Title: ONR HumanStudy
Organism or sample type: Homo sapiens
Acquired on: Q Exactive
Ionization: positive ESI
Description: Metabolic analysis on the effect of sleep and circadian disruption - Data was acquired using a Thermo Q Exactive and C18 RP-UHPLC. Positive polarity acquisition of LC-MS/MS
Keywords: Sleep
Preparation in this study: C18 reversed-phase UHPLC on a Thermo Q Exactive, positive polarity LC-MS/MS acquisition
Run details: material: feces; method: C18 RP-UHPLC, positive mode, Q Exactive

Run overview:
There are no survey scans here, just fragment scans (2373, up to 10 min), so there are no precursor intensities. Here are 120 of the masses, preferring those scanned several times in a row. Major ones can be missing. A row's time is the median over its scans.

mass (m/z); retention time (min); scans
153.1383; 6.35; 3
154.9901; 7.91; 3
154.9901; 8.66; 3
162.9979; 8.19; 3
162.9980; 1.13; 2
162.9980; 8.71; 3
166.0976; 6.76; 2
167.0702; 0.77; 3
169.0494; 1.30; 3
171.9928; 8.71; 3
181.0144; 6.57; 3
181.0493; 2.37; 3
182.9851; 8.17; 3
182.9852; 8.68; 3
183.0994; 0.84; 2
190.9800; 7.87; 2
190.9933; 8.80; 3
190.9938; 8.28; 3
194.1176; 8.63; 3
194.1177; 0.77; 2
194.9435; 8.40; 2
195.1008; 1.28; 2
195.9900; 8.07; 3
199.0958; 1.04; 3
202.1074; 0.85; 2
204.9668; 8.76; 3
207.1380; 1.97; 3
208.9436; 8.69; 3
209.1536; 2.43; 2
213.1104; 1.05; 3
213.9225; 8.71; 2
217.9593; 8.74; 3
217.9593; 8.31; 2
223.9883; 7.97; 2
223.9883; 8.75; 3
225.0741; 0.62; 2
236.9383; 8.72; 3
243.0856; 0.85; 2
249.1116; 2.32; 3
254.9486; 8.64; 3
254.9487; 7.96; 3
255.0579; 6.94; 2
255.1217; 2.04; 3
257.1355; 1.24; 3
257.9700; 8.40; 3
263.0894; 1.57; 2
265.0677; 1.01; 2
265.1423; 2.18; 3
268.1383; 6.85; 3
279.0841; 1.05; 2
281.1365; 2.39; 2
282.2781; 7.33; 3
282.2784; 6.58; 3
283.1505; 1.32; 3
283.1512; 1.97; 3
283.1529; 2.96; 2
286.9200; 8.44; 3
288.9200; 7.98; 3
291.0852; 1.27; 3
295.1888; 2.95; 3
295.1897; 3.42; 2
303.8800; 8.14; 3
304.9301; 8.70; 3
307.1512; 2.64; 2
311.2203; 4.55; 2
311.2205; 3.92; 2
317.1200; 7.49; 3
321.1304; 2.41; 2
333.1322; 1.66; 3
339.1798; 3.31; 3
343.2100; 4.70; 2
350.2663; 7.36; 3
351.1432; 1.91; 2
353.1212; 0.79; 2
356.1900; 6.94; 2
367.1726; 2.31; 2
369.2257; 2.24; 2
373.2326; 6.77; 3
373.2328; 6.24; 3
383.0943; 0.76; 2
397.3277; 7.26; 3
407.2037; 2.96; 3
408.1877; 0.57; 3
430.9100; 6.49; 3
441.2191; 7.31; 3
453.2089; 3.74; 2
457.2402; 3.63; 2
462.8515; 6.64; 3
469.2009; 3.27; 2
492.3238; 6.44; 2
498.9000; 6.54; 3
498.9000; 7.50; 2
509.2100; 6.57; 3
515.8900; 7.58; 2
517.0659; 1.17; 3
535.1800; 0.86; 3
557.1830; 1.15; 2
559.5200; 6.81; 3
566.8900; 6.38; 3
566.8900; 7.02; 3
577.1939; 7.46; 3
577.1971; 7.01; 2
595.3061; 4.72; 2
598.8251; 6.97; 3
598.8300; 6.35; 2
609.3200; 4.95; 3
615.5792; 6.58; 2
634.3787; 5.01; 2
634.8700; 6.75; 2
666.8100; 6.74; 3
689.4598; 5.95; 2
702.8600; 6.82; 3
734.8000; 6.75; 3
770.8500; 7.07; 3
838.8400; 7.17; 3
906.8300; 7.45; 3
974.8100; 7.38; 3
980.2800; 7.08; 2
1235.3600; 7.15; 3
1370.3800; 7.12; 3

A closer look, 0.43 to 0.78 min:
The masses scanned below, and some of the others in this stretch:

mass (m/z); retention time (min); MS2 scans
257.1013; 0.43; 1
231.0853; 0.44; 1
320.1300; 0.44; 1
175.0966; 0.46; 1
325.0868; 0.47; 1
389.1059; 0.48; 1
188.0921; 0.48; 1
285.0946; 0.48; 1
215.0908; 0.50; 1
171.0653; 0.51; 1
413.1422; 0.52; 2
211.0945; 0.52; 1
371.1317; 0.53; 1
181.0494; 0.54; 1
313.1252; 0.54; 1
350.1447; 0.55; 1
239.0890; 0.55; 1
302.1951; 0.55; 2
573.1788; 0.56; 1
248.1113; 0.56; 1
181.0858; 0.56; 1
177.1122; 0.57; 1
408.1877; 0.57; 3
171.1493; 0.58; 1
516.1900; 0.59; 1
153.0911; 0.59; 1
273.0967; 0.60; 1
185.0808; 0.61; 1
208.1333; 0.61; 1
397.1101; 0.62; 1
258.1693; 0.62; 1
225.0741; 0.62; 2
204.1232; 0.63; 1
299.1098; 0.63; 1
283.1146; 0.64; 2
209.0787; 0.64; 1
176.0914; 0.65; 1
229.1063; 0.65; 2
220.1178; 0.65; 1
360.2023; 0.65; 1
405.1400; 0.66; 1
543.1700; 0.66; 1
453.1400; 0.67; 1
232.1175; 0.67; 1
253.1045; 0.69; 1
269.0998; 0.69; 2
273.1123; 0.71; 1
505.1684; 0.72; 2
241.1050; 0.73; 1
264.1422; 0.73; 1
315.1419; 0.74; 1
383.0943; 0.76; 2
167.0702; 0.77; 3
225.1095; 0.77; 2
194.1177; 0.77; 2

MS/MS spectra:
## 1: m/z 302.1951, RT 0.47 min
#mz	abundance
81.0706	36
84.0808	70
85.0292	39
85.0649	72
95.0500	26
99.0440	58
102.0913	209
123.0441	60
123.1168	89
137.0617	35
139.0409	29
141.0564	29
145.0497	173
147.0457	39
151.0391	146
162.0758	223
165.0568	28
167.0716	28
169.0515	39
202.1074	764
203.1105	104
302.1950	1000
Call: Assigned ions: 202.1074 C9H16NO4+, 162.0758 C6H12NO4+, 102.0913 C5H12NO+. Best ion formula, uncertain: C15H28NO5+.
Candidates for C15H27NO5 [M+H]+, with the chance of each: CC1(C)CC(O)CC(C)(C)N1CCOC(=O)CCC(=O)O: 0.22; CC1(C)CC(O)CC(C)(C)N1CCOC(=O)CCOC=O: 0.08; other: 0.70

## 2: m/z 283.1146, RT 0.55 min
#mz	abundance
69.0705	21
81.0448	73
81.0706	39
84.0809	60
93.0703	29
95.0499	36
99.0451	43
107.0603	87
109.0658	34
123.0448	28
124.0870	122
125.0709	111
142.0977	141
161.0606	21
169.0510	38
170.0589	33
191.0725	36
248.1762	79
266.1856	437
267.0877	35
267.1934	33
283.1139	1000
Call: Precursor loses C2H8NO4P to 142.0977. Fragments with one fitting formula: 109.0658 C7H9O+, 99.0451 C5H7O2+, 84.0809 C5H10N+, 81.0706 C6H9+, 81.0448 C4H5N2+. No formula scored well. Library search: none.

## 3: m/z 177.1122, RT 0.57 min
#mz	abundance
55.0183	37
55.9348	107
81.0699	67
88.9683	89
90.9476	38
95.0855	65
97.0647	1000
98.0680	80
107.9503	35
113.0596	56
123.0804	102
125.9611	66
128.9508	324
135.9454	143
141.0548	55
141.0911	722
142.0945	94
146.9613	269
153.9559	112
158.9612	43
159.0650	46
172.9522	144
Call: Assigned ions: 141.0911 C8H13O2+, 97.0647 C6H9O+, 81.0699 C6H9+. Ion C8H17O4+, likely [M+H]+ of C8H16O4; structure open.
Candidates for C8H16O4 [M+H]+, with the chance of each: CC(O)C1(O)CCC(O)OC1C (in silico): 0.18; 2,3-Dihydropyrenophorolic acid, CC(O)CCC(O)CCC(=O)O: 0.04; other: 0.78

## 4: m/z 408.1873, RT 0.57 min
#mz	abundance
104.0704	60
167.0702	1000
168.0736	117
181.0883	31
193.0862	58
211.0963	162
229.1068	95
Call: Fragment formulas: 229.1068 C11H17O5+, 211.0963 C11H15O4+, 193.0862 C11H13O3+, 167.0702 C9H11O3+. Tentatively COc1cc(CC(O)CO)cc(OC)c1OC1OC(CO)C(O)C(O)C1O or a related isomer (C17H26O10, [M+NH4]+).

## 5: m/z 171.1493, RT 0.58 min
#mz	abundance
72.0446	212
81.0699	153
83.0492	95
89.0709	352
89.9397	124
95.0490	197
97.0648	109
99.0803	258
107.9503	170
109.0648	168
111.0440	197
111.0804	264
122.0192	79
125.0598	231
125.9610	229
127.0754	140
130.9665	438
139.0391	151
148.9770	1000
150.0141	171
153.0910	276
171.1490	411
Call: Best ion formula, uncertain: C9H19N2O+. Some main peaks are unassigned, so the spectrum may be mixed.

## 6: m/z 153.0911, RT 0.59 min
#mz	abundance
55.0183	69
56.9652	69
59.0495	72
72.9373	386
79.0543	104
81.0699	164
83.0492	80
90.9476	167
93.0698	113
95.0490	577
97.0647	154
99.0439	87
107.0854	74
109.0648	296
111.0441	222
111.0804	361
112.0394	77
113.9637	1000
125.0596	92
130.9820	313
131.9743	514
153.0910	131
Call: Precursor loses C2H2O to 111.0804, C3H6 to 111.0441, C2H4O2 to 93.0698. Assigned ions: 111.0804 C7H11O+, 95.0490 C6H7O+. The ion is C9H13O2+. Some main peaks are unassigned, so the spectrum may be mixed.

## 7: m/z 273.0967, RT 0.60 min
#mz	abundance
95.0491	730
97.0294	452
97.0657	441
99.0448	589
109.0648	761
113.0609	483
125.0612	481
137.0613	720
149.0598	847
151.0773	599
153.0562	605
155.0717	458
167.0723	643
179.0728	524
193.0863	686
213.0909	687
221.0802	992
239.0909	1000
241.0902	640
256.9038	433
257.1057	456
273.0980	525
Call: Precursor loses C6H8O6 to 97.0657. Fragments with one fitting formula: 113.0609 C6H9O2+, 97.0657 C6H9O+, 97.0294 C5H5O2+. No formula scored well. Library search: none.

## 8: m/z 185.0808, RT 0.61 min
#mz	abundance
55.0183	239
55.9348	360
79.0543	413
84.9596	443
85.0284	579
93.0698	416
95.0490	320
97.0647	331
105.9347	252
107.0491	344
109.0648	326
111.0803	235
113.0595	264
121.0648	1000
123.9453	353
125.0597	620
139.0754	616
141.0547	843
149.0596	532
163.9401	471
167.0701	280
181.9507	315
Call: Precursor loses 2 H2O to 149.0596, CH2O2 to 139.0754, C2H4O2 to 125.0597, CH2O2 + H2O to 121.0648. Assigned ions: 141.0547 C7H9O3+, 121.0648 C8H9O+. Ion C9H13O4+, likely [M+H]+ of C9H12O4; structure open.

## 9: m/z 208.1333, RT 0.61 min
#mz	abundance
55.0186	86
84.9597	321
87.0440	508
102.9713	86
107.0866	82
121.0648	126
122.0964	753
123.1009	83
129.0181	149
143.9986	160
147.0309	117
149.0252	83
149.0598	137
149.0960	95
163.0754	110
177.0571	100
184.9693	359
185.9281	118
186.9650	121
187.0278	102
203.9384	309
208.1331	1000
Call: Precursor loses C2H7N to 163.0754, C3H9N to 149.0598. Best ion formula, uncertain: C12H18NO2+.

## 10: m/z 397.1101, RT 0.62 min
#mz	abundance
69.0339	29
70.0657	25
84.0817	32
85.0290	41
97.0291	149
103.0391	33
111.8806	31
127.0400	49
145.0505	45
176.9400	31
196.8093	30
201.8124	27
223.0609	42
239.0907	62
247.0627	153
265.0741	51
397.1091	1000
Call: Fragments with one fitting formula: 103.0391 C4H7O3+, 85.0290 C4H5O2+, 84.0817 C5H10N+, 70.0657 C4H8N+. No formula scored well. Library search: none.

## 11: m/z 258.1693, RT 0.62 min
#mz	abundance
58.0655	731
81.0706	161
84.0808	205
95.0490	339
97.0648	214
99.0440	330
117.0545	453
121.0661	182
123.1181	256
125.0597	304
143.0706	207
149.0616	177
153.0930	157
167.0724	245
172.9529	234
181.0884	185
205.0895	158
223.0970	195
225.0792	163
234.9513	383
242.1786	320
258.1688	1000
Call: Ion C13H24NO4+, likely [M+H]+ of C13H23NO4; structure open. This scan alone may not settle the call.
Candidates for C13H23NO4 [M+H]+, with the chance of each: 4-oxo-4-(2,2,6,6-tetramethylpiperidin-4-yl)oxybutanoic acid, CC1(C)CC(OC(=O)CCC(=O)O)CC(C)(C)N1: 0.17; COC(=O)CC(=O)OC1CC(C)(C)NC(C)(C)C1: 0.13; 4-oxo-4-(1,5,6,6-tetramethylpiperidin-2-yl)oxybutanoic acid, CC1CCC(OC(=O)CCC(=O)O)N(C)C1(C)C: 0.03; other: 0.67

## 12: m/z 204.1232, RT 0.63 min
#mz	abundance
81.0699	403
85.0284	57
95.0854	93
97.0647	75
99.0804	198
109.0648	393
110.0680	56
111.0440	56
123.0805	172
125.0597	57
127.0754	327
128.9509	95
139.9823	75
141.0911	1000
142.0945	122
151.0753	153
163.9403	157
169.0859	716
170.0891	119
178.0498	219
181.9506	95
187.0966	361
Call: Precursor loses NH3 to 187.0966, H2O + NH3 to 169.0859. Assigned ions: 169.0859 C9H13O3+, 141.0911 C8H13O2+, 81.0699 C6H9+. Ion C9H18NO4+, likely [M+NH4]+ of C9H14O4; structure open.

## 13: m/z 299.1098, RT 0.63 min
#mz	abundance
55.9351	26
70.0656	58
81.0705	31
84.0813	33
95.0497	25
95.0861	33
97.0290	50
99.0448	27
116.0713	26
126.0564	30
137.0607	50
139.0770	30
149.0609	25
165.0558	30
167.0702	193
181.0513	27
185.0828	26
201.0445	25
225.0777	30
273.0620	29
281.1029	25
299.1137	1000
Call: Fragments with one fitting formula: 116.0713 C5H10NO2+, 95.0861 C7H11+, 84.0813 C5H10N+, 81.0705 C6H9+, 70.0656 C4H8N+. No formula scored well. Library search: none.

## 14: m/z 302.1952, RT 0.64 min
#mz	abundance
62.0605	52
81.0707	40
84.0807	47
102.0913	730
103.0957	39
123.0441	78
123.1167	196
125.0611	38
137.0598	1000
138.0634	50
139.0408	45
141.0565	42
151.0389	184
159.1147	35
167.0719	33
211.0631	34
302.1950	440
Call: [M+H]+ of C15H27NO5; best candidate, uncertain: CC1(C)CC(OC(=O)CCC(=O)O)CC(C)(C)N1CCO. This scan alone may not settle the call.
Candidates for C15H27NO5 [M+H]+, with the chance of each: CC1(C)CC(OC(=O)CCC(=O)O)CC(C)(C)N1CCO: 0.66; other: 0.34

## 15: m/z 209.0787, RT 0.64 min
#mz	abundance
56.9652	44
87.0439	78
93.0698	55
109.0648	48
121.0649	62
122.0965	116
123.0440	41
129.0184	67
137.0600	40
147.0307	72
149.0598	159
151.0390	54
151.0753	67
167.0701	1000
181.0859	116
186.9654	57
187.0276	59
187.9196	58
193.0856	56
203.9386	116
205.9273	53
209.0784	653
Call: Fragments with one fitting formula: 93.0698 C7H9+, 87.0439 C4H7O2+. Tentative formulas, best first: C11H13O4+, score 0.14. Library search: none.

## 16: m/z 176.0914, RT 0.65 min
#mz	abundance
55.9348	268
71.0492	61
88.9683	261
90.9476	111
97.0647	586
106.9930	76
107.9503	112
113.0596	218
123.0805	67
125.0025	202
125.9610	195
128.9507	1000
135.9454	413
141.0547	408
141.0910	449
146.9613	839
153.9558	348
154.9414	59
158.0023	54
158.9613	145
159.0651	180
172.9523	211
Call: Precursor loses NH3 to 159.0651, H2O + NH3 to 141.0547. The ion is C7H14NO4+. Some main peaks are unassigned, so the spectrum may be mixed.

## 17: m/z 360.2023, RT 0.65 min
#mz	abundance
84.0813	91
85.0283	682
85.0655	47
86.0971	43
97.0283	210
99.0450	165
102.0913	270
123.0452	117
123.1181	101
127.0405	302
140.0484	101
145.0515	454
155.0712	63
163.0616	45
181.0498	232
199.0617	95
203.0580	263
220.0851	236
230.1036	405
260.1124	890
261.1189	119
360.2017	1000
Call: Assigned ions: 260.1124 C11H18NO6+, 85.0283 C4H5O2+. Best ion formula, uncertain: C17H30NO7+.

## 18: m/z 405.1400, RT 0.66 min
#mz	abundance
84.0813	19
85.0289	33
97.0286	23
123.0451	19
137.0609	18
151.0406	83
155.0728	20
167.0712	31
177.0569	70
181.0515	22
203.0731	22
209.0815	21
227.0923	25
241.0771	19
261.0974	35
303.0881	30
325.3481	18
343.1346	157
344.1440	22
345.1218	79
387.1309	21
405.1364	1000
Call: Precursor loses H2O to 387.1309, C2H4O2 to 345.1218. Tentative formulas, best first: C21H20F3N2O3+, score 0.73; C18H21N4O7+, score 0.22. If right, neutral C21H19F3N2O3, [M+H]+. Assuming C21H20F3N2O3+: fragments: 345.1218 C19H16F3N2O+, 85.0289 C4H5O2+. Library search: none.

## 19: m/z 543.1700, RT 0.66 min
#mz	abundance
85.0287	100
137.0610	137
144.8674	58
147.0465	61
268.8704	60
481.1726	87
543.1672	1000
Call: The ion is C22H32NaO14+. This ion alone may not settle the call.

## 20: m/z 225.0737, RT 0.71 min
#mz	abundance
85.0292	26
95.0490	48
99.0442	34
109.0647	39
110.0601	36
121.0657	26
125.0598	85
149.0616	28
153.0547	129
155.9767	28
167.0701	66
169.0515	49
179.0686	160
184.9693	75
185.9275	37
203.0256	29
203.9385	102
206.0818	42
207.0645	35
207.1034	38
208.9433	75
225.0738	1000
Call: Precursor loses H2O to 207.0645, CH2O2 to 179.0686. Best ion formula, uncertain: C9H14NaO5+. This ion alone may not settle the call.

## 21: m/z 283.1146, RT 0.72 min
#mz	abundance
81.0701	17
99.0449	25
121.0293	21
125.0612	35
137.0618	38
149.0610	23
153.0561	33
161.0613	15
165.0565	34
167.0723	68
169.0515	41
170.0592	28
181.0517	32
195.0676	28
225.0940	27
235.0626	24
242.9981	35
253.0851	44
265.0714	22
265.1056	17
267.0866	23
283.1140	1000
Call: Precursor loses H2O to 265.1056. Fragments with one fitting formula: 81.0701 C6H9+. No formula scored well. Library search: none.

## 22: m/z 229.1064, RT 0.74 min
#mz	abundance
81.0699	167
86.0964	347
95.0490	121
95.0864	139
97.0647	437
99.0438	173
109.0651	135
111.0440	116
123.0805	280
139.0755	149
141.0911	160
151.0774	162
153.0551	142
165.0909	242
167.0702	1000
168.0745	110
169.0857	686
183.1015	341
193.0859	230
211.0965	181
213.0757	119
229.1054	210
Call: Precursor loses CH2O2 to 183.1015, C2H4O2 to 169.0857, CH2O2 + H2O to 165.0909, C5H8O4 to 97.0647. Fragments with one fitting formula: 95.0864 C7H11+, 86.0964 C5H12N+, 81.0699 C6H9+. No formula scored well. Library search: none.

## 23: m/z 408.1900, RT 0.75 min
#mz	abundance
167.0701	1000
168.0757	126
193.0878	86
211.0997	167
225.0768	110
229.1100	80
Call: Tentatively COc1cc(CC(O)CO)cc(OC)c1OC1OC(CO)C(O)C(O)C1O or a related isomer (C17H26O10, [M+NH4]+).

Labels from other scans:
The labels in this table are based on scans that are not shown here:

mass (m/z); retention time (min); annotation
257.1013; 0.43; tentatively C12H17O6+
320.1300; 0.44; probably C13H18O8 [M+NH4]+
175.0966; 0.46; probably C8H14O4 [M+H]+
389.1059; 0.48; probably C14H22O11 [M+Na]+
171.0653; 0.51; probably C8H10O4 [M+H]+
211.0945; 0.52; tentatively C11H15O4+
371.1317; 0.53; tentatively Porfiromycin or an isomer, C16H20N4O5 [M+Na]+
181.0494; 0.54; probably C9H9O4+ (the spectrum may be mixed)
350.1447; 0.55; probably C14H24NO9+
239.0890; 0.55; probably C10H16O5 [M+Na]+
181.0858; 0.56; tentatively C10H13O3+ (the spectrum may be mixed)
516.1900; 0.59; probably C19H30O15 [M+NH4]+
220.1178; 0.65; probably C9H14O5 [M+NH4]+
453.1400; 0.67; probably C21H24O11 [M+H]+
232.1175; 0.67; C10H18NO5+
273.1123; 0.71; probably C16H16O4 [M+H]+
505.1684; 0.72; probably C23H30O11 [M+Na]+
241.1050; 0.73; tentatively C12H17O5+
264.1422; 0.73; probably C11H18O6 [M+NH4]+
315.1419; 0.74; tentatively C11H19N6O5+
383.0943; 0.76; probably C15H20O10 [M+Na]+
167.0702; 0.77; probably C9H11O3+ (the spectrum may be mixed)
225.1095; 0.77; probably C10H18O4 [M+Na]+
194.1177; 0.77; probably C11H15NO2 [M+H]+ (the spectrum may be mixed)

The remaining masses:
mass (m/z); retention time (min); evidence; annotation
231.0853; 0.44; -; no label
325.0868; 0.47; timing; probably [M+Na]+ of the molecule that gives 320.1300 (C13H18O8)
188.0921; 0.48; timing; probably [M+NH4]+ of the molecule that gives 171.0653 (C8H10O4)
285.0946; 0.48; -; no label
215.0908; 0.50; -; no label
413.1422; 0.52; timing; probably [M+Na]+ of the molecule that gives 408.1877 (tentatively COc1cc(CC(O)CO)cc(OC)c1OC1OC(CO)C(O)C(O)C1O or an isomer)
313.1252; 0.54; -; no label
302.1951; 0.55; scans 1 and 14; tentatively CC1(C)CC(OC(=O)CCC(=O)O)CC(C)(C)N1CCO, C15H27NO5 [M+H]+, usually a lab contaminant
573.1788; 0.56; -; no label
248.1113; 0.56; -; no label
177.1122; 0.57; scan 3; probably C8H16O4 [M+H]+
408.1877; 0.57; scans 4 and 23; tentatively COc1cc(CC(O)CO)cc(OC)c1OC1OC(CO)C(O)C(O)C1O or an isomer, C17H26O10 [M+NH4]+
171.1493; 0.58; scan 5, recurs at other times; tentatively C9H19N2O+ (the spectrum may be mixed) (perhaps background, or a peak's tail)
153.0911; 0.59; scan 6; probably C9H13O2+ (the spectrum may be mixed)
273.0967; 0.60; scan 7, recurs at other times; no label (perhaps background, or a peak's tail)
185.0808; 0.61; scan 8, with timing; probably [M+H-H2O]+ of the molecule that gives 220.1178 (C9H14O5)
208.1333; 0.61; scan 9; tentatively C12H18NO2+
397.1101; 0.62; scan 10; no label
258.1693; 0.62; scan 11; probably C13H23NO4 [M+H]+
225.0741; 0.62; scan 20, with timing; probably [M+Na]+ of the molecule that gives 220.1178 (C9H14O5)
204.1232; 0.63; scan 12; probably C9H14O4 [M+NH4]+
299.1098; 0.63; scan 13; no label
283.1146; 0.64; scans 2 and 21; no label
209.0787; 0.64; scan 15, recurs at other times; no label (perhaps background, or a peak's tail)
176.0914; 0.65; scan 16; probably C7H14NO4+ (the spectrum may be mixed)
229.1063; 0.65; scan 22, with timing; probably [M+H-H2O]+ of the molecule that gives 264.1422 (C11H18O6)
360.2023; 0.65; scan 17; tentatively C17H30NO7+
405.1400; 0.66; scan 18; no label
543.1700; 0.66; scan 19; probably C22H32NaO14+
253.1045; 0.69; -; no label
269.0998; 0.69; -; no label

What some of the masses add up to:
- At 0.44 min, 2 masses probably come from one molecule, C13H18O8: 320.1300 [M+NH4]+ and 325.0868 [M+Na]+.
- At 0.51 min, 2 masses probably come from one molecule, C8H10O4: 171.0653 [M+H]+ and 188.0921 [M+NH4]+.
- At 0.57 min, 2 masses probably come from one molecule, tentatively COc1cc(CC(O)CO)cc(OC)c1OC1OC(CO)C(O)C(O)C1O or an isomer (C17H26O10): 408.1877 [M+NH4]+ and 413.1422 [M+Na]+.
- At 0.65 min, 3 masses probably come from one molecule, C9H14O5: 220.1178 [M+NH4]+, 225.0741 [M+Na]+ and 185.0808 [M+H-H2O]+.
- At 0.73 min, 2 masses probably come from one molecule, C11H18O6: 264.1422 [M+NH4]+ and 229.1063 [M+H-H2O]+.